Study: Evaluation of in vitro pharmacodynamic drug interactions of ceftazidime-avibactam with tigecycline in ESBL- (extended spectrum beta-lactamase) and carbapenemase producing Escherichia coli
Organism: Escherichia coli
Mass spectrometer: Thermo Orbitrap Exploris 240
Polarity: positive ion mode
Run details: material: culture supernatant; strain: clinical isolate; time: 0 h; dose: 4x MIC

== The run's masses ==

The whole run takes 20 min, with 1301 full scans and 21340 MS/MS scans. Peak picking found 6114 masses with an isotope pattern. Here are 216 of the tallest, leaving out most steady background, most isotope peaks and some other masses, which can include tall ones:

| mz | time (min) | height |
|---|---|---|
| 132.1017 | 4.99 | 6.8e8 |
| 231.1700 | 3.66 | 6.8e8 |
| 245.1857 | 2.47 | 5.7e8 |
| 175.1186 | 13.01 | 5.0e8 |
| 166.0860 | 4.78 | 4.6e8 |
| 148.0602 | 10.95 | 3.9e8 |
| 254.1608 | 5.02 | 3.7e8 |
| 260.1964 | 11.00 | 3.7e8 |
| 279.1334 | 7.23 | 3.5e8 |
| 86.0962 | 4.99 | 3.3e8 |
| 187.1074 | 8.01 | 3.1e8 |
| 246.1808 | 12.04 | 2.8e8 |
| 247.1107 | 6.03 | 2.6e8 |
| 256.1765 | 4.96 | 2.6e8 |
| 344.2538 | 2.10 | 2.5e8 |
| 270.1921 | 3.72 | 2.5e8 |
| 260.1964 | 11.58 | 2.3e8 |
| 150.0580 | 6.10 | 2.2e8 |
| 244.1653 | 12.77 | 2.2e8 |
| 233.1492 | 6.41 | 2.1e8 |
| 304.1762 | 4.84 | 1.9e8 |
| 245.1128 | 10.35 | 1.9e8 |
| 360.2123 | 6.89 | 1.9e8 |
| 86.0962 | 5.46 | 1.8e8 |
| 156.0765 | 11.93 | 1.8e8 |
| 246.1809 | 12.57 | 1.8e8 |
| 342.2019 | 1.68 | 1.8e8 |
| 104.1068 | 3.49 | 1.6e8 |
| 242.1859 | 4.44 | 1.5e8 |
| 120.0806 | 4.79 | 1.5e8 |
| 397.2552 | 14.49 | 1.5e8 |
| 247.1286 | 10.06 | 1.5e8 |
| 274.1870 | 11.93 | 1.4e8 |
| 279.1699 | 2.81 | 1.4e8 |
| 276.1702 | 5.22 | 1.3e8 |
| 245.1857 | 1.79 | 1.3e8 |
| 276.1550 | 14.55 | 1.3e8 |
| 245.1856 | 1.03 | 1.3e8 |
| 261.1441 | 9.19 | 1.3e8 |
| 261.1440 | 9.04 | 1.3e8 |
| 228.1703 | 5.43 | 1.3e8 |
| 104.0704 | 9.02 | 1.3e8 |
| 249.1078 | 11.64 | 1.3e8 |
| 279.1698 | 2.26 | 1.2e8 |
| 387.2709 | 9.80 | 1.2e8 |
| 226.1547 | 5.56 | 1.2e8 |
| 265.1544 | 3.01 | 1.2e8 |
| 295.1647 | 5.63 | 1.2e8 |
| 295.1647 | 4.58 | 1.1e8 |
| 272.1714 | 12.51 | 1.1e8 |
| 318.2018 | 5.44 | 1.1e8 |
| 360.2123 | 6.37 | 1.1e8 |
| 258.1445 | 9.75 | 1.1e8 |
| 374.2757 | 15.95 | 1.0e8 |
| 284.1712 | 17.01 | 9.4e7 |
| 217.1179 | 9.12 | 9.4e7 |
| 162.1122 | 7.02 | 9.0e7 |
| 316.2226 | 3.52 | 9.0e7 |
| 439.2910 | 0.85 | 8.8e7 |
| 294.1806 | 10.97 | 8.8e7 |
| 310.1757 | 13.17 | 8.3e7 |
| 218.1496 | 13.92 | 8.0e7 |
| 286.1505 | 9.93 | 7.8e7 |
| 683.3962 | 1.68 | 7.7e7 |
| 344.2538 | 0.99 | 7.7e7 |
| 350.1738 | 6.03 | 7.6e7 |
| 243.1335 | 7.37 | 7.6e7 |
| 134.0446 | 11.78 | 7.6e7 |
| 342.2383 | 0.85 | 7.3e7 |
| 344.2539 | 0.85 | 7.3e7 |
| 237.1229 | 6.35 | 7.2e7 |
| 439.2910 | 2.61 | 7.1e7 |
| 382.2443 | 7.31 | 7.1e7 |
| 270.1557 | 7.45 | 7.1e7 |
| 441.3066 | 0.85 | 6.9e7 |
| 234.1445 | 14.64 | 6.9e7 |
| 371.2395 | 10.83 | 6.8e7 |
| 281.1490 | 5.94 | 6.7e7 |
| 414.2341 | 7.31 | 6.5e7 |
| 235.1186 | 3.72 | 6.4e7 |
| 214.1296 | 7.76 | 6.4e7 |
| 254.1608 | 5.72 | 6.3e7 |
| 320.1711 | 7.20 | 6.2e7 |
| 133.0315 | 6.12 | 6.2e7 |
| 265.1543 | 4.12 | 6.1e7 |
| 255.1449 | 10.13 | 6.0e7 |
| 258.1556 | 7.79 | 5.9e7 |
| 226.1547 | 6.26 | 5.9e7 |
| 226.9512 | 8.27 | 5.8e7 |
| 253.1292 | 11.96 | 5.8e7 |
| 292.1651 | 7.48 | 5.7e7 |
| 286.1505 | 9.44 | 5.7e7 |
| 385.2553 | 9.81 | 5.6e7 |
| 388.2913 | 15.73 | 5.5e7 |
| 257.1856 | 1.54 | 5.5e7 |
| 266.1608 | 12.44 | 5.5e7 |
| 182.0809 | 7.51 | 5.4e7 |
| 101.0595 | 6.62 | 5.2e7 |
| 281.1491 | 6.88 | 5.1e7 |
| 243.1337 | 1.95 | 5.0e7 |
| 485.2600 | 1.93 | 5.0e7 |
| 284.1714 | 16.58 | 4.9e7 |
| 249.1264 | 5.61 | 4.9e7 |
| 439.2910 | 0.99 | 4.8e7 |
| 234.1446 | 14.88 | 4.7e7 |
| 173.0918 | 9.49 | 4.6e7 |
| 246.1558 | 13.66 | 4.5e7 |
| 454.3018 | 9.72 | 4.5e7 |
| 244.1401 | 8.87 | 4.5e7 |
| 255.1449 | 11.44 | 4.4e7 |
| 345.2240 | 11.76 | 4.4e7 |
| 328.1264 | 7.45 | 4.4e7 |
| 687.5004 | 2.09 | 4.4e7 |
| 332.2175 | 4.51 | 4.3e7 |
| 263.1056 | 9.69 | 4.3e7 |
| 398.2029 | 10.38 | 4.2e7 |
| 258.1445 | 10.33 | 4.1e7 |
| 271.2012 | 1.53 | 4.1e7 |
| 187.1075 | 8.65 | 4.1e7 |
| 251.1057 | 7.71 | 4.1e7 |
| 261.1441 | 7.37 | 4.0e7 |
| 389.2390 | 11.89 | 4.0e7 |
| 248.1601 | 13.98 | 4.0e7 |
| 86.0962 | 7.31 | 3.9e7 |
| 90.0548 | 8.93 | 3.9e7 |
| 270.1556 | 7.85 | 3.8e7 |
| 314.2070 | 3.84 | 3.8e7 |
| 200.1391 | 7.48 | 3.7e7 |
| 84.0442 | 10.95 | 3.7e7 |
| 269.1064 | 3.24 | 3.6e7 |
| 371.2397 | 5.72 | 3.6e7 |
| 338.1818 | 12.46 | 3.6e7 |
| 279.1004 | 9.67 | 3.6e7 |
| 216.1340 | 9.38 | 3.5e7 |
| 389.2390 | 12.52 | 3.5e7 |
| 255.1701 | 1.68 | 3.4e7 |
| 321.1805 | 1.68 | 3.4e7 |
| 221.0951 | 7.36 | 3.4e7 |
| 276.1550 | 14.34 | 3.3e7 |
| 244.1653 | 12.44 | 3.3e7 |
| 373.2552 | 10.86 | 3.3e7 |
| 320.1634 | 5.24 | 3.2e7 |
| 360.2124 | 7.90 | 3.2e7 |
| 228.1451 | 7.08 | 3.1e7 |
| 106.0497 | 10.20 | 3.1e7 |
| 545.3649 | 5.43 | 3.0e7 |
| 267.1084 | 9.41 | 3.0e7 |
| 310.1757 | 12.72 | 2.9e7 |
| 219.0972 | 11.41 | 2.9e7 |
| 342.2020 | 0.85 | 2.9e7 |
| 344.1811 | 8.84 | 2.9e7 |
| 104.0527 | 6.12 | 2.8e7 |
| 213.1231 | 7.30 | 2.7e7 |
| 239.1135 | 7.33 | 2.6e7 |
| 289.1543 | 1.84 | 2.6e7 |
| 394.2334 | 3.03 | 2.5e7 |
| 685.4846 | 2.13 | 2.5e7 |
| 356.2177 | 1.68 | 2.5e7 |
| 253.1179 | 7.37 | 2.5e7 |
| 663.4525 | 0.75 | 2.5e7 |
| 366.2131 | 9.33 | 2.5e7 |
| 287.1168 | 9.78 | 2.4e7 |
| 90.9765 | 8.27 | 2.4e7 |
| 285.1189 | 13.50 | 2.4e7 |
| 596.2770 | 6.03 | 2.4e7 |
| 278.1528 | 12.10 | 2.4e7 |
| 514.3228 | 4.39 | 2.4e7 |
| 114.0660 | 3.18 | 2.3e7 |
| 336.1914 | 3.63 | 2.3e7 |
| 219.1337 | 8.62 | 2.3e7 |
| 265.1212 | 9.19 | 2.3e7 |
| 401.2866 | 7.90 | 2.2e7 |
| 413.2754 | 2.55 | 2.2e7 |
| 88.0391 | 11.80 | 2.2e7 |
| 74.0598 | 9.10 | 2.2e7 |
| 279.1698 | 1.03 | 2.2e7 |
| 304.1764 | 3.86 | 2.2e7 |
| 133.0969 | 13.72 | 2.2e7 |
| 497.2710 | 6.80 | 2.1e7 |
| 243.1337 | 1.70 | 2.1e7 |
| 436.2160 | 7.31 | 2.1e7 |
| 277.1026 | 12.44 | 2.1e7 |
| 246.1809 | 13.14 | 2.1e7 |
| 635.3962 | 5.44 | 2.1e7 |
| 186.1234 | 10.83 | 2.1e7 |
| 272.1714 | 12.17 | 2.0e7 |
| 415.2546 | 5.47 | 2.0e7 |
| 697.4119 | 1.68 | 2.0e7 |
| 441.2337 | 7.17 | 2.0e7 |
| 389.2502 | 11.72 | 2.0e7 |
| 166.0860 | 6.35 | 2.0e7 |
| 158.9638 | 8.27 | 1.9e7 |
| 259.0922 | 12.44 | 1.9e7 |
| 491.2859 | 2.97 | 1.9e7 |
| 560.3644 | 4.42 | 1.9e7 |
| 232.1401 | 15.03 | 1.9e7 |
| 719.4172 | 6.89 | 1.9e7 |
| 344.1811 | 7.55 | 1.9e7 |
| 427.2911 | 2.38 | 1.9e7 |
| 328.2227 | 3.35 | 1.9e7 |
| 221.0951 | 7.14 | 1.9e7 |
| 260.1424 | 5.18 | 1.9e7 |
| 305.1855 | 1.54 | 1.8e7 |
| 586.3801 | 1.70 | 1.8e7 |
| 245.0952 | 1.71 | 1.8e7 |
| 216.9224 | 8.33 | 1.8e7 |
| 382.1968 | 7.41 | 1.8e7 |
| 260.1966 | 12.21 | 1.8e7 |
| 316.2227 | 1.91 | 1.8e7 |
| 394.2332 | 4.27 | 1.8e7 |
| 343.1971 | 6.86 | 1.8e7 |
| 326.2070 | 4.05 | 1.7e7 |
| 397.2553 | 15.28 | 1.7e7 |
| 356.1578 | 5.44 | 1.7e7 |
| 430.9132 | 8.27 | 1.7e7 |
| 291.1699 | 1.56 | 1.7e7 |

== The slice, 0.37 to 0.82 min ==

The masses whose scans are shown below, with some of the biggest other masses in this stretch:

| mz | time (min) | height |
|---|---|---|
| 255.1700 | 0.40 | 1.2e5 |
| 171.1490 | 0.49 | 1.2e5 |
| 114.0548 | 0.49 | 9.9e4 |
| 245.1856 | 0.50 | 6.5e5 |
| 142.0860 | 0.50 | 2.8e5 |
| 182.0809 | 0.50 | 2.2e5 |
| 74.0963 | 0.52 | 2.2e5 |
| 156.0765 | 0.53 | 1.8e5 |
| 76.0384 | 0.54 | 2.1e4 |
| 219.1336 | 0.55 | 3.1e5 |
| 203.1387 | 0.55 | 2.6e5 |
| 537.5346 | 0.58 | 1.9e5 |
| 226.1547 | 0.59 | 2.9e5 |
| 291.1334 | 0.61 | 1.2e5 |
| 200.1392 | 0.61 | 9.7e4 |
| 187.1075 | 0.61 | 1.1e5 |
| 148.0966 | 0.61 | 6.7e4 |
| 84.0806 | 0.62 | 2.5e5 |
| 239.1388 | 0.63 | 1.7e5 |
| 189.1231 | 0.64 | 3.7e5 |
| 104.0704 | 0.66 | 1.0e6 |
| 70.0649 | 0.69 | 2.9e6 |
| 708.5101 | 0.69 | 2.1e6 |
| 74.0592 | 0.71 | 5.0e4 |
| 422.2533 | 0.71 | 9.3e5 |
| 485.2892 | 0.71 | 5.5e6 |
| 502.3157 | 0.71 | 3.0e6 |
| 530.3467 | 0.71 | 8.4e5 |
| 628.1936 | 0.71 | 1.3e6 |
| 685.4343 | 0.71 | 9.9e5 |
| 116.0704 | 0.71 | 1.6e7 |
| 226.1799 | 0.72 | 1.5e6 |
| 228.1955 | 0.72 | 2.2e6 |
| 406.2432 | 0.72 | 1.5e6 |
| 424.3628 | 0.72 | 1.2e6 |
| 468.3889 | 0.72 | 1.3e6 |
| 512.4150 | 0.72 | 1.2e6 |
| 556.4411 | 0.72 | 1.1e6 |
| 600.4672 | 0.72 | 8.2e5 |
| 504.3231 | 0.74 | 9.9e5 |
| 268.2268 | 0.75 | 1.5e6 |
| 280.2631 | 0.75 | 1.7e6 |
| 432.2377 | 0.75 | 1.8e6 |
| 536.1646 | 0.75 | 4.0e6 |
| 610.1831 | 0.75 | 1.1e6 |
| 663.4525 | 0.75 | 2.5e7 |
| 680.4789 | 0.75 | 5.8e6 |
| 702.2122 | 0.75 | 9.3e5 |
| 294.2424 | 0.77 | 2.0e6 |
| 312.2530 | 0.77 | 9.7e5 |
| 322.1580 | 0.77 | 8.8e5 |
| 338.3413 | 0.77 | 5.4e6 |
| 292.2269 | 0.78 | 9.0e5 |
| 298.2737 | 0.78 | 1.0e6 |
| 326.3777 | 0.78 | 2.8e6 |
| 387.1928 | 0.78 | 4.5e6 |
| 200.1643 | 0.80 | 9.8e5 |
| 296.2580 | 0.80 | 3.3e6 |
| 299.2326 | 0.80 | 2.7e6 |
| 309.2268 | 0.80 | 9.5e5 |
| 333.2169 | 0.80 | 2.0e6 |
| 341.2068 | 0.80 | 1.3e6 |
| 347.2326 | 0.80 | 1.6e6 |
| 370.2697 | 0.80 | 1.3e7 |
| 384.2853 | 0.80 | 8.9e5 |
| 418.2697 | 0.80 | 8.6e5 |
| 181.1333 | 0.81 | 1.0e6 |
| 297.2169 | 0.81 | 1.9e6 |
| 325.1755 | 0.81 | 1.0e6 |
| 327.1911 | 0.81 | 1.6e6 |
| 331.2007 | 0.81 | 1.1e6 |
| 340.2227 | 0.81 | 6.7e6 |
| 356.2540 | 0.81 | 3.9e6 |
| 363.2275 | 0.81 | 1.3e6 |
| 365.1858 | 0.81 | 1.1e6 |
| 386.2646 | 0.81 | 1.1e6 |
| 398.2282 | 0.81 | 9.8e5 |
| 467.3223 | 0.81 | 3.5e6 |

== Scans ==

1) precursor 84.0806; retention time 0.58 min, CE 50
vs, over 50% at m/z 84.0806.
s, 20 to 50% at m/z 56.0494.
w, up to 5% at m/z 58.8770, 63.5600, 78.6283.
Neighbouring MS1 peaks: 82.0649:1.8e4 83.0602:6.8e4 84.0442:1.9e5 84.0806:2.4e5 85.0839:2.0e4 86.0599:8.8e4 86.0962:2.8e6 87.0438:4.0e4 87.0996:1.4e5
Ion C5H10N+, likely [M+H]+ of C5H9N; structure open. A better scan would help confirm this.
Peak formulas, by exact mass: 56.0494 C3H6N+ (loss of C2H4); 84.0806 precursor
Structure candidates for C5H9N [M+H]+, most likely first: 2-Methylbutyronitrile, CCC(C)C#N: 29%; none of these: 71%

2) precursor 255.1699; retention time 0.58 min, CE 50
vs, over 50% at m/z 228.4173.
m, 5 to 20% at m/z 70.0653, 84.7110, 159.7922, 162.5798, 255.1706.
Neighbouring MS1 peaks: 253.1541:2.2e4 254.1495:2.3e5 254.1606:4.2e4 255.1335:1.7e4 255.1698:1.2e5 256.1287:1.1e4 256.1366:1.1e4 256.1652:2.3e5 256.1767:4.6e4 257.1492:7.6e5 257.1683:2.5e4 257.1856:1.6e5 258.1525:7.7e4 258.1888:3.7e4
Ion formula C13H23N2O3+; adduct and structure open. A better scan would help confirm this. Some main peaks are unassigned, so the spectrum may be mixed.

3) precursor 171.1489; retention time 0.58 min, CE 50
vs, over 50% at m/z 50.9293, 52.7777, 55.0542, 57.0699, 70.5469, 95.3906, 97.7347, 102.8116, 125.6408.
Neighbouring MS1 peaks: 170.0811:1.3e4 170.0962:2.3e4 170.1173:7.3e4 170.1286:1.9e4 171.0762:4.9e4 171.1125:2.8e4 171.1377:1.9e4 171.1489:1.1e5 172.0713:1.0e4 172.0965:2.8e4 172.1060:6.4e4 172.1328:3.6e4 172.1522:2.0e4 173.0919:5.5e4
Ion C9H19N2O+, likely [M+H]+ of C9H18N2O; structure open. Some main peaks are unassigned, so the spectrum may be mixed.

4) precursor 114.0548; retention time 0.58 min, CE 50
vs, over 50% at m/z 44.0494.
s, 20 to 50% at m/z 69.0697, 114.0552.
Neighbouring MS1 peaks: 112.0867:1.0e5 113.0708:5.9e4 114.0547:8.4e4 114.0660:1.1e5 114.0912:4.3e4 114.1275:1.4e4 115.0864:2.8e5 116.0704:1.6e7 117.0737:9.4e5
Ion C5H8NO2+, likely [M+H]+ of C5H7NO2; structure open. Likely class: Carboxylic acids and derivatives. A better scan would help confirm this. The spectrum may be mixed.
Peak formulas, by exact mass: 44.0494 C2H6N+ (loss of C3H2O2); 114.0552 precursor
Structure candidates for C5H7NO2 [M+H]+, most likely first: Propargylglycine, C#CCC(N)C(=O)O: 29%; Acetic acid, 2-(prop-2-ynylamino)-, C#CCNCC(=O)O: 5%; 2,5-Dihydro-1H-pyrrole-2-carboxylic acid, O=C(O)C1C=CCN1: 5%; none of these: 61%

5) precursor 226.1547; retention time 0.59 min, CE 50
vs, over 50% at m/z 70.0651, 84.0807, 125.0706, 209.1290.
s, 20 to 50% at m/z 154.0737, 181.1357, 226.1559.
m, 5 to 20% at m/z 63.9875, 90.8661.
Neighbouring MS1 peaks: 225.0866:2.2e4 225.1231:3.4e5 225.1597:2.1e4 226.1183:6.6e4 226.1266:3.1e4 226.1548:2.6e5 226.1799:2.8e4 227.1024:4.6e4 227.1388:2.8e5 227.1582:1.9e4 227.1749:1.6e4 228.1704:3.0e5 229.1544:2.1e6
Ion C11H20N3O2+, likely [M+H]+ of C11H19N3O2; structure open. Likely class: Carboxylic acids and derivatives.
Peak formulas, by exact mass: 70.0651 C4H8N+; 84.0807 C5H10N+; 125.0706 C6H9N2O+; 154.0737 C7H10N2O2+•; 209.1290 C11H17N2O2+ (loss of NH3); 226.1559 precursor

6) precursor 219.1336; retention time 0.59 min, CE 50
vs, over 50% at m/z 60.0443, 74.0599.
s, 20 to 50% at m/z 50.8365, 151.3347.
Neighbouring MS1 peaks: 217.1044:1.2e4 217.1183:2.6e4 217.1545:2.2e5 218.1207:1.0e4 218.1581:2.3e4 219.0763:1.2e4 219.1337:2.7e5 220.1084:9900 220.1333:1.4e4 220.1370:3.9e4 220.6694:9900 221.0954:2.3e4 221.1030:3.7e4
Ion C9H19N2O4+, likely [M+H]+ of C9H18N2O4; structure open. A better scan would help confirm this.
Peak formulas, by exact mass: 60.0443 C2H6NO+; 74.0599 C3H8NO+

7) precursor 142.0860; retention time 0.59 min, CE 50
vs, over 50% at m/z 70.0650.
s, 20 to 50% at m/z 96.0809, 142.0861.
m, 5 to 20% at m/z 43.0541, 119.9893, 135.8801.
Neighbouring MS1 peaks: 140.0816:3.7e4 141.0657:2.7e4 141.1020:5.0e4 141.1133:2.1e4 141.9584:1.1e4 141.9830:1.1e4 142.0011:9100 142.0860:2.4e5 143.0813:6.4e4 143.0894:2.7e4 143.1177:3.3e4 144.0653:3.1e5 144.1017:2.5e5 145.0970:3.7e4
Ion C7H12NO2+, likely [M+H]+ of C7H11NO2; structure open.
Peak formulas, by exact mass: 43.0541 C3H7+ (loss of C4H5NO2); 70.0650 C4H8N+ (loss of C3H4O2); 96.0809 C6H10N+ (loss of CH2O2); 142.0861 precursor
Structure candidates for C7H11NO2 [M+H]+, most likely first: 2-hydroxy-1-pyrrolidin-2-ylprop-2-en-1-one, C=C(O)C(=O)C1CCCN1: 10%; 1-pyrrolidin-2-ylpropane-1,2-dione, CC(=O)C(=O)C1CCCN1: 4%; ethenyl (2S)-pyrrolidine-2-carboxylate, C=COC(=O)C1CCCN1: 3%; none of these: 83%

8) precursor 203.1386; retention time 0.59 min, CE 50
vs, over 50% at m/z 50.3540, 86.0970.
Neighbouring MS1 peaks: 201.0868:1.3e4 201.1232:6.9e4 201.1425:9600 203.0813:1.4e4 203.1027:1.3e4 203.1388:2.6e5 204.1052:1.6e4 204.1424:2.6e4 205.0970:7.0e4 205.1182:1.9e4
Ion C9H19N2O3+, likely [M+H]+ of C9H18N2O3; structure open. A better scan would help confirm this.
Peak formulas, by exact mass: 86.0970 C5H12N+
Structure candidates for C9H18N2O3 [M+H]+, most likely first: Ala-Leu, CC(C)CC(NC(=O)C(C)N)C(=O)O: 48%; Ala-Ile, CCC(C)C(NC(=O)C(C)N)C(=O)O: 9%; none of these: 43%

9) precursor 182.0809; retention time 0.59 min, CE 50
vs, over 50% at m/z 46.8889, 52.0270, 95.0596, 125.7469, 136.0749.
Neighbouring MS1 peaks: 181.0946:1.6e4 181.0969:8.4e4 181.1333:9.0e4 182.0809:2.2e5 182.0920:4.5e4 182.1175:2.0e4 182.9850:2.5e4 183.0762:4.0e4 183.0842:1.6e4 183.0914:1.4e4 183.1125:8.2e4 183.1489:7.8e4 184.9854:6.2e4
Ion C9H12NO3+, likely [M+H]+ of C9H11NO3; structure open. Some main peaks are unassigned, so the spectrum may be mixed.

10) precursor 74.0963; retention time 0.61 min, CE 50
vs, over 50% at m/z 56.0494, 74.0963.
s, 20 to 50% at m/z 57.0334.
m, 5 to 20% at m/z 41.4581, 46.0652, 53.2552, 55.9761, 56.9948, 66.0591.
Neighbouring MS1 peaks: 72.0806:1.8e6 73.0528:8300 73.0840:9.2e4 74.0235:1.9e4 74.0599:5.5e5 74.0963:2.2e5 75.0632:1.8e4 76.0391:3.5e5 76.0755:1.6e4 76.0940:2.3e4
Best ion formula, uncertain: C4H12N+. The spectrum may be mixed.

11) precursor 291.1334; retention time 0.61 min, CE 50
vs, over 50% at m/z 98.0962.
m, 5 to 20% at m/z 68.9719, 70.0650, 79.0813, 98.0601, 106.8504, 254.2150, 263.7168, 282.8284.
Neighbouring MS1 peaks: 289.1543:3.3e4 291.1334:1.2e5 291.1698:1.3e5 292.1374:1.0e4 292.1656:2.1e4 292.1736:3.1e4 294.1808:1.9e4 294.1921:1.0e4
Ion C15H19N2O4+, likely [M+H]+ of C15H18N2O4; structure open. A better scan would help confirm this. The spectrum may be mixed.
Peak formulas, by exact mass: 70.0650 C4H8N+; 98.0601 C5H8NO+; 98.0962 C6H12N+

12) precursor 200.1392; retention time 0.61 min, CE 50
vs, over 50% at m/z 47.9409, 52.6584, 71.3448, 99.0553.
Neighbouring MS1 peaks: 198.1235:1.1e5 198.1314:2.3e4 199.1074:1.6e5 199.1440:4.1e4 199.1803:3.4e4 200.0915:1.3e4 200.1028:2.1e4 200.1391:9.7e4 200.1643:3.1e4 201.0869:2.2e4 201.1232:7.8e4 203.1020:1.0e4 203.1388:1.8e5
Ion formula C9H18N3O2+; adduct and structure open. A better scan would help confirm this. Some main peaks are unassigned, so the spectrum may be mixed.

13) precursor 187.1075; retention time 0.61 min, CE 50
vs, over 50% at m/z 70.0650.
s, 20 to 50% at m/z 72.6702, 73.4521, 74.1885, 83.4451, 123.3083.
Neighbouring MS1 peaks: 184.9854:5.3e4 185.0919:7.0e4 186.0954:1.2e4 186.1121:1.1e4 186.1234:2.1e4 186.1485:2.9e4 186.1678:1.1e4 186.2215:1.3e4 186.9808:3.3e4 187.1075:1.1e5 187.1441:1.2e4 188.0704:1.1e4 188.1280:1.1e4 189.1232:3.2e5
Ion formula C8H15N2O3+; adduct and structure open. A better scan would help confirm this. Some main peaks are unassigned, so the spectrum may be mixed.

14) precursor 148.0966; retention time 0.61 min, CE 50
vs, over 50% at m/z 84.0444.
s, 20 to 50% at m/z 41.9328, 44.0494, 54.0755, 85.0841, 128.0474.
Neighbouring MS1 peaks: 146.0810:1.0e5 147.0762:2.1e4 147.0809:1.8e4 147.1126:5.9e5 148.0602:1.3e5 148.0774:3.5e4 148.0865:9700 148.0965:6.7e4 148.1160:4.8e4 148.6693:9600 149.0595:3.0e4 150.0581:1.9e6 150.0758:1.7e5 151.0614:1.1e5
Ion formula C6H14NO3+; adduct and structure open. Some main peaks are unassigned, so the spectrum may be mixed. The spectrum may be mixed.

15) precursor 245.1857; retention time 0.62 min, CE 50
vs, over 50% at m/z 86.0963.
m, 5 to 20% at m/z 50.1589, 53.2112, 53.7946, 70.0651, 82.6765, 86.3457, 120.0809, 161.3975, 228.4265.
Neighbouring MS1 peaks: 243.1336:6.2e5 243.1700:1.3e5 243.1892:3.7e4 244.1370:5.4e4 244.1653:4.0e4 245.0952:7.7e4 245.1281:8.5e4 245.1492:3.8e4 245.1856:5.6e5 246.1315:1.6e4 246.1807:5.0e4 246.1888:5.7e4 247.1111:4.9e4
[M+H]+ of C12H24N2O3; a weak lead is H-Leu-Ile-OH, CCC(C)C(NC(=O)C(N)CC(C)C)C(=O)O or something close to it.
Peak formulas, by exact mass: 70.0651 C4H8N+; 86.0963 C5H12N+; 120.0809 C8H10N+

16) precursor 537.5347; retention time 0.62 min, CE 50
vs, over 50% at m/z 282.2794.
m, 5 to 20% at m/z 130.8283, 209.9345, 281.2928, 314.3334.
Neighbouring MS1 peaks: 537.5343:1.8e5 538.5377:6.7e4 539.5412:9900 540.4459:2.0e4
Ion C34H69N2O2+, likely [M+H]+ of C34H68N2O2; structure open.
Peak formulas, by exact mass: 282.2794 C18H36NO+
Structure candidates for C34H68N2O2 [M+H]+, most likely first: N-[2-(hexadecanoylamino)ethyl]hexadecanamide, CCCCCCCCCCCCCCCC(=O)NCCNC(=O)CCCCCCCCCCCCCCC: 47%; 2-hexyl-N-[2-(2-hexyldecanoylamino)ethyl]decanamide, CCCCCCCCC(CCCCCC)C(=O)NCCNC(=O)C(CCCCCC)CCCCCCCC: 7%; none of these: 46%

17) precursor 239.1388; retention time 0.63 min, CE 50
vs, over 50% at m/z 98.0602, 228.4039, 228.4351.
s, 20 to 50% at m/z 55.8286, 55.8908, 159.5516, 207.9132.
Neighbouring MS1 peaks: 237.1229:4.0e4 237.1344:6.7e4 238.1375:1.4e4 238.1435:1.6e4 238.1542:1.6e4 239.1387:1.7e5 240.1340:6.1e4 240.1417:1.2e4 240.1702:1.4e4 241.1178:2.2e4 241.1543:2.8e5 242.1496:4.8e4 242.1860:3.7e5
Best ion formula, uncertain: C12H19N2O3+. Some main peaks are unassigned, so the spectrum may be mixed.

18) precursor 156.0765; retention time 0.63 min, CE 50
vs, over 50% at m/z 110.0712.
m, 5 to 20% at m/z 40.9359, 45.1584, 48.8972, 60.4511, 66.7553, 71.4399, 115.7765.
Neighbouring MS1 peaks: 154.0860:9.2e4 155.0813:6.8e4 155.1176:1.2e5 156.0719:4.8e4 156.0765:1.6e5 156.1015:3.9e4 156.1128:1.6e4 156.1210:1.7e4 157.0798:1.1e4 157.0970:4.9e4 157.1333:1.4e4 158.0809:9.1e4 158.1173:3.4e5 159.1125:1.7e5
Ion C6H10N3O2+, likely [M+H]+ of C6H9N3O2; structure open. Some main peaks are unassigned, so the spectrum may be mixed.

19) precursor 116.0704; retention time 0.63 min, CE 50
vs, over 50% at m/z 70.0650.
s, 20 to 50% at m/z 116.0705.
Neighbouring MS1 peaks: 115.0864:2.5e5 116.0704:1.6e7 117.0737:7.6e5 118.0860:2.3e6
Likely Proline, O=C(O)C1CCCN1 (C5H9NO2, [M+H]+). A better scan would help confirm this.
Peak formulas, by exact mass: 70.0650 C4H8N+ pyrrolinium (proline/pyrrolidine immonium); 116.0705 precursor
Structure candidates for C5H9NO2 [M+H]+, most likely first: Proline, O=C(O)C1CCCN1: 84%; none of these: 16%

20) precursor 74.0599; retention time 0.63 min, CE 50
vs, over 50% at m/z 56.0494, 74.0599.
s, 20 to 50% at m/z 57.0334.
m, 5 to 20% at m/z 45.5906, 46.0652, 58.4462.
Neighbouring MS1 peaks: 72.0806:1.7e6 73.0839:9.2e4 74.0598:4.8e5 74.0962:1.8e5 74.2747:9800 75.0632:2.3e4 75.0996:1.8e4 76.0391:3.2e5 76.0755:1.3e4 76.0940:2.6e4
Ion C3H8NO+, likely [M+H]+ of C3H7NO; structure open.
Peak formulas, by exact mass: 46.0652 C2H8N+ (loss of CO); 56.0494 C3H6N+ (loss of H2O); 57.0334 C3H5O+ (loss of NH3); 74.0599 precursor
Structure candidates for C3H7NO [M+H]+, most likely first: Aminoacetone, CC(=O)CN: 39%; Propanamide, CCC(N)=O: 9%; 2-aminoprop-2-en-1-ol, C=C(N)CO: 3%; none of these: 49%

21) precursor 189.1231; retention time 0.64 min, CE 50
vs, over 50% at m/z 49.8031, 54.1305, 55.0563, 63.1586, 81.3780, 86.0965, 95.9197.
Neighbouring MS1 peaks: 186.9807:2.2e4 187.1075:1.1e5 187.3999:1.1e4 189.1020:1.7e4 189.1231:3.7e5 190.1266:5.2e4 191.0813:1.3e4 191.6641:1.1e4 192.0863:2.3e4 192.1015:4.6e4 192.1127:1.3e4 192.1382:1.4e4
Ion C8H17N2O3+, likely [M+H]+ of C8H16N2O3; structure open. Some main peaks are unassigned, so the spectrum may be mixed.

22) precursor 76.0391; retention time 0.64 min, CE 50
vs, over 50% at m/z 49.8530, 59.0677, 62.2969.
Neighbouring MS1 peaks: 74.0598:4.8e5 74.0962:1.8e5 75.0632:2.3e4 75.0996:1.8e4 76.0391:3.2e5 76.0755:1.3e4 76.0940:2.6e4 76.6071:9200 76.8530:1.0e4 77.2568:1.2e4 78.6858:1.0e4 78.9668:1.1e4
Best ion formula, uncertain: C2H6NO2+. A better scan would help confirm this. Some main peaks are unassigned, so the spectrum may be mixed.

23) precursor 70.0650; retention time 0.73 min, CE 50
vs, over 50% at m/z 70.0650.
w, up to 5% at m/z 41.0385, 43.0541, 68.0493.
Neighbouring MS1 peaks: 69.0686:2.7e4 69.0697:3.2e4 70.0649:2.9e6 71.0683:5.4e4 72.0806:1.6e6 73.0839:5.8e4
Ion formula C4H8N+; adduct and structure open. Possibly formed in the source.
Peak formulas, by exact mass: 41.0385 C3H5+ (loss of CH3N); 43.0541 C3H7+ (loss of HCN); 70.0650 precursor

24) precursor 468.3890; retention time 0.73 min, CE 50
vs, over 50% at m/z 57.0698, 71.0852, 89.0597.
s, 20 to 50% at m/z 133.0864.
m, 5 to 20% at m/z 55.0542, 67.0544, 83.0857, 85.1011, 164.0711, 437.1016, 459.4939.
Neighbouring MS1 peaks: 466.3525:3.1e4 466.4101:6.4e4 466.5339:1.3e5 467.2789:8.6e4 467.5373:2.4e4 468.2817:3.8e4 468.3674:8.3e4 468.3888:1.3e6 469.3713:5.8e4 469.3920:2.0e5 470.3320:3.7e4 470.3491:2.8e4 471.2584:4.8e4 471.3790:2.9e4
[M+NH4]+ of C24H50O7; a weak lead is Hexaethylene glycol monododecyl ether, CCCCCCCCCCCCOCCOCCOCCOCCOCCOCCO or something close to it.
Peak formulas, by exact mass: 55.0542 C4H7+; 57.0698 C4H9+; 67.0544 C5H7+; 71.0852 C5H11+; 83.0857 C6H11+; 85.1011 C6H13+

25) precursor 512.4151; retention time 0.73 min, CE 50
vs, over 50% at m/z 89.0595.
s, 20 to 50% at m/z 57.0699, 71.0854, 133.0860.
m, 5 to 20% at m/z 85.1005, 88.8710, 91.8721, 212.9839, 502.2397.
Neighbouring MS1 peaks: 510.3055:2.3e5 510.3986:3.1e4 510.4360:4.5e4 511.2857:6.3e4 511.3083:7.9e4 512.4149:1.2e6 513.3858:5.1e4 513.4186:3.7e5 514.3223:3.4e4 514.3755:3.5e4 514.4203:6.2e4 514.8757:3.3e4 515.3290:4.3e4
[M+NH4]+ of C26H54O8; a weak lead is Dodecylheptaglycol, CCCCCCCCCCCCOCCOCCOCCOCCOCCOCCOCCO or something close to it.
Peak formulas, by exact mass: 57.0699 C4H9+; 71.0854 C5H11+; 85.1005 C6H13+; 89.0595 C4H9O2+; 133.0860 C6H13O3+

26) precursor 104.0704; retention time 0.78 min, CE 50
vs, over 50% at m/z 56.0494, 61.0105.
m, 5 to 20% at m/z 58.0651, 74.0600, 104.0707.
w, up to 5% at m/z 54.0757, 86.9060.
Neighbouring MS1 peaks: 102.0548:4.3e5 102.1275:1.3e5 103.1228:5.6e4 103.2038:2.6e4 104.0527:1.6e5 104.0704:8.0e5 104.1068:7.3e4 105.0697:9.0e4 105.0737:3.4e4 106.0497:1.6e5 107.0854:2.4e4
Ion C4H10NO2+, likely [M+H]+ of C4H9NO2; structure open.
Peak formulas, by exact mass: 56.0494 C3H6N+ (loss of CH4O2); 58.0651 C3H8N+ (loss of CH2O2); 74.0600 C3H8NO+ (loss of CH2O); 104.0707 precursor
Structure candidates for C4H9NO2 [M+H]+, most likely first: (3-aminooxetan-3-yl)methanol, NC1(CO)COC1: 11%; none of these: 89%

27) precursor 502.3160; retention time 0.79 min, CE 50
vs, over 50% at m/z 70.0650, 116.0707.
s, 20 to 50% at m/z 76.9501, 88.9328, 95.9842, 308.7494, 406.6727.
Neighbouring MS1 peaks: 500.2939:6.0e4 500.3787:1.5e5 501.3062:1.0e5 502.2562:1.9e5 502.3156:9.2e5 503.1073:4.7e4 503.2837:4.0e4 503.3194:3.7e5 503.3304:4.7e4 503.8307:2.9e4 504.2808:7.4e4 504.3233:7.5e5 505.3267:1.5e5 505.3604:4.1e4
Best ion formula, uncertain: C29H44NO6+. A better scan would help confirm this.
Peak formulas, by exact mass: 70.0650 C4H8N+; 95.9842 C4O3+•; 116.0707 C5H10NO2+

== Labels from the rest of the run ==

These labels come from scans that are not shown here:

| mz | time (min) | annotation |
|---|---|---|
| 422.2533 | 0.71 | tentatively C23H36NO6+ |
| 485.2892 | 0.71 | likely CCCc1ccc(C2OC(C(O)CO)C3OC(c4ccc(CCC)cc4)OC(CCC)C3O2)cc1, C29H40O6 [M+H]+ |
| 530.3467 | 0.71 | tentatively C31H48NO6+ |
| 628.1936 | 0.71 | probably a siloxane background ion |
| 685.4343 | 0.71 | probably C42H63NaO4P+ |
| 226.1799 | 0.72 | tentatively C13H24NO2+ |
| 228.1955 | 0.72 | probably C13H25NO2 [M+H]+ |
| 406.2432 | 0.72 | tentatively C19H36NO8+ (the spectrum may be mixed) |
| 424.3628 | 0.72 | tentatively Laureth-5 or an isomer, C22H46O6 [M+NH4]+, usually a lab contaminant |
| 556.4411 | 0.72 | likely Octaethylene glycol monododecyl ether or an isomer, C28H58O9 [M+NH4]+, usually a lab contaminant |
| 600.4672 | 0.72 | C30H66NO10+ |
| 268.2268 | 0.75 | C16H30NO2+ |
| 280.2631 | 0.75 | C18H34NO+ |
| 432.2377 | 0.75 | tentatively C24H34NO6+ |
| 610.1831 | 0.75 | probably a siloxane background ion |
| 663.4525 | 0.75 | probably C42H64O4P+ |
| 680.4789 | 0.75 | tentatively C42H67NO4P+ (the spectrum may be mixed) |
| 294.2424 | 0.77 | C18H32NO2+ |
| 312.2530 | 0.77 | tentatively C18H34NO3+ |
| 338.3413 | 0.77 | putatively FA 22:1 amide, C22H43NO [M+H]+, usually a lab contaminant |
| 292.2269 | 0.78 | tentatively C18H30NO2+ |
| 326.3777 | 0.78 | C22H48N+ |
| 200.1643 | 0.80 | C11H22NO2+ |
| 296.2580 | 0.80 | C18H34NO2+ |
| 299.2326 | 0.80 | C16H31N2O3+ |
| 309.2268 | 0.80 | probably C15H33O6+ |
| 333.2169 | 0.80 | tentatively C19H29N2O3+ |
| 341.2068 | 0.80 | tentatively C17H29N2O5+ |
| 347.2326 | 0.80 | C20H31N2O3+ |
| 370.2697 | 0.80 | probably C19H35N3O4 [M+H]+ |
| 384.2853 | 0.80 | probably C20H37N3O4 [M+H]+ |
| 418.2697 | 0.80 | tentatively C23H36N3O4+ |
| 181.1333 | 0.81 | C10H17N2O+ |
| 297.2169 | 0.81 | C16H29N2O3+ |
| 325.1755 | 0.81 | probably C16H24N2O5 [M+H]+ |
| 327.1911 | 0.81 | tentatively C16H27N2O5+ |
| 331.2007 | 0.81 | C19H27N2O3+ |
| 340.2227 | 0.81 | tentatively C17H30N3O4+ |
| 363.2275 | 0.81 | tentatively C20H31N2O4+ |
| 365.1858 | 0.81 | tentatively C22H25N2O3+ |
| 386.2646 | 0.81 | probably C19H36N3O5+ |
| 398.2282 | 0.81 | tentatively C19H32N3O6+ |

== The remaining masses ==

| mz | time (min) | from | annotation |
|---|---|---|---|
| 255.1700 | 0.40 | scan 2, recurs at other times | probably C13H23N2O3+ (the spectrum may be mixed) (perhaps background, or a peak's tail) |
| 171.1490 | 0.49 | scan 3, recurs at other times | probably C9H18N2O [M+H]+ (the spectrum may be mixed) (perhaps background, or a peak's tail) |
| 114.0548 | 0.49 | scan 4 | probably C5H7NO2 [M+H]+ (the spectrum may be mixed) |
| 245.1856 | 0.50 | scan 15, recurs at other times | tentatively H-Leu-Ile-OH or an isomer, C12H24N2O3 [M+H]+ (perhaps background, or a peak's tail) |
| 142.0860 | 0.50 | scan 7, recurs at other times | probably C7H11NO2 [M+H]+ (perhaps background, or a peak's tail) |
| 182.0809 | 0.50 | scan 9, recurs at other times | probably C9H11NO3 [M+H]+ (the spectrum may be mixed) (perhaps background, or a peak's tail) |
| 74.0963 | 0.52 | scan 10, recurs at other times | tentatively C4H12N+ (the spectrum may be mixed) (perhaps background, or a peak's tail) |
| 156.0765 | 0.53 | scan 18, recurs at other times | probably C6H9N3O2 [M+H]+ (the spectrum may be mixed) (perhaps background, or a peak's tail) |
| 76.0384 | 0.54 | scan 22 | tentatively C2H6NO2+ (the spectrum may be mixed) |
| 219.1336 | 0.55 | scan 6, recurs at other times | probably C9H18N2O4 [M+H]+ (perhaps background, or a peak's tail) |
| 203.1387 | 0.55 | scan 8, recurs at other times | probably C9H18N2O3 [M+H]+ (perhaps background, or a peak's tail) |
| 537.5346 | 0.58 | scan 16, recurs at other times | probably C34H68N2O2 [M+H]+ (perhaps background, or a peak's tail) |
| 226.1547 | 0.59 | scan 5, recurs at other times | probably C11H19N3O2 [M+H]+ (perhaps background, or a peak's tail) |
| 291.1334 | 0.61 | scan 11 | probably C15H18N2O4 [M+H]+ (the spectrum may be mixed) |
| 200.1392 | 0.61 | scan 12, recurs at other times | probably C9H18N3O2+ (the spectrum may be mixed) (perhaps background, or a peak's tail) |
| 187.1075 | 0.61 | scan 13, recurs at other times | probably C8H15N2O3+ (the spectrum may be mixed) (perhaps background, or a peak's tail) |
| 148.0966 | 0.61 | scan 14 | probably C6H14NO3+ (the spectrum may be mixed) |
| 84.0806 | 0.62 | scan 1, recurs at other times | probably C5H9N [M+H]+ (perhaps background, or a peak's tail) |
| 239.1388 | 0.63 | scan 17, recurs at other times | tentatively C12H19N2O3+ (the spectrum may be mixed) (perhaps background, or a peak's tail) |
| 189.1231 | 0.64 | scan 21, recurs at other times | probably C8H16N2O3 [M+H]+ (the spectrum may be mixed) (perhaps background, or a peak's tail) |
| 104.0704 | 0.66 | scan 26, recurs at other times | probably C4H9NO2 [M+H]+ (perhaps background, or a peak's tail) |
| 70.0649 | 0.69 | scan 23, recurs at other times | C4H8N+ (perhaps background, or a peak's tail) |
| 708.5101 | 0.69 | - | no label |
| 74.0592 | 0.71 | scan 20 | probably C3H7NO [M+H]+ |
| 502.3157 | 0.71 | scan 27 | tentatively C29H44NO6+ |
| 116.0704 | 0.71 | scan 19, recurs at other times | likely Proline, C5H9NO2 [M+H]+ (perhaps background, or a peak's tail) |
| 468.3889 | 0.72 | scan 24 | tentatively Hexaethylene glycol monododecyl ether or an isomer, C24H50O7 [M+NH4]+, usually a lab contaminant |
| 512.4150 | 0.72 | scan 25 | tentatively Dodecylheptaglycol or an isomer, C26H54O8 [M+NH4]+, usually a lab contaminant |
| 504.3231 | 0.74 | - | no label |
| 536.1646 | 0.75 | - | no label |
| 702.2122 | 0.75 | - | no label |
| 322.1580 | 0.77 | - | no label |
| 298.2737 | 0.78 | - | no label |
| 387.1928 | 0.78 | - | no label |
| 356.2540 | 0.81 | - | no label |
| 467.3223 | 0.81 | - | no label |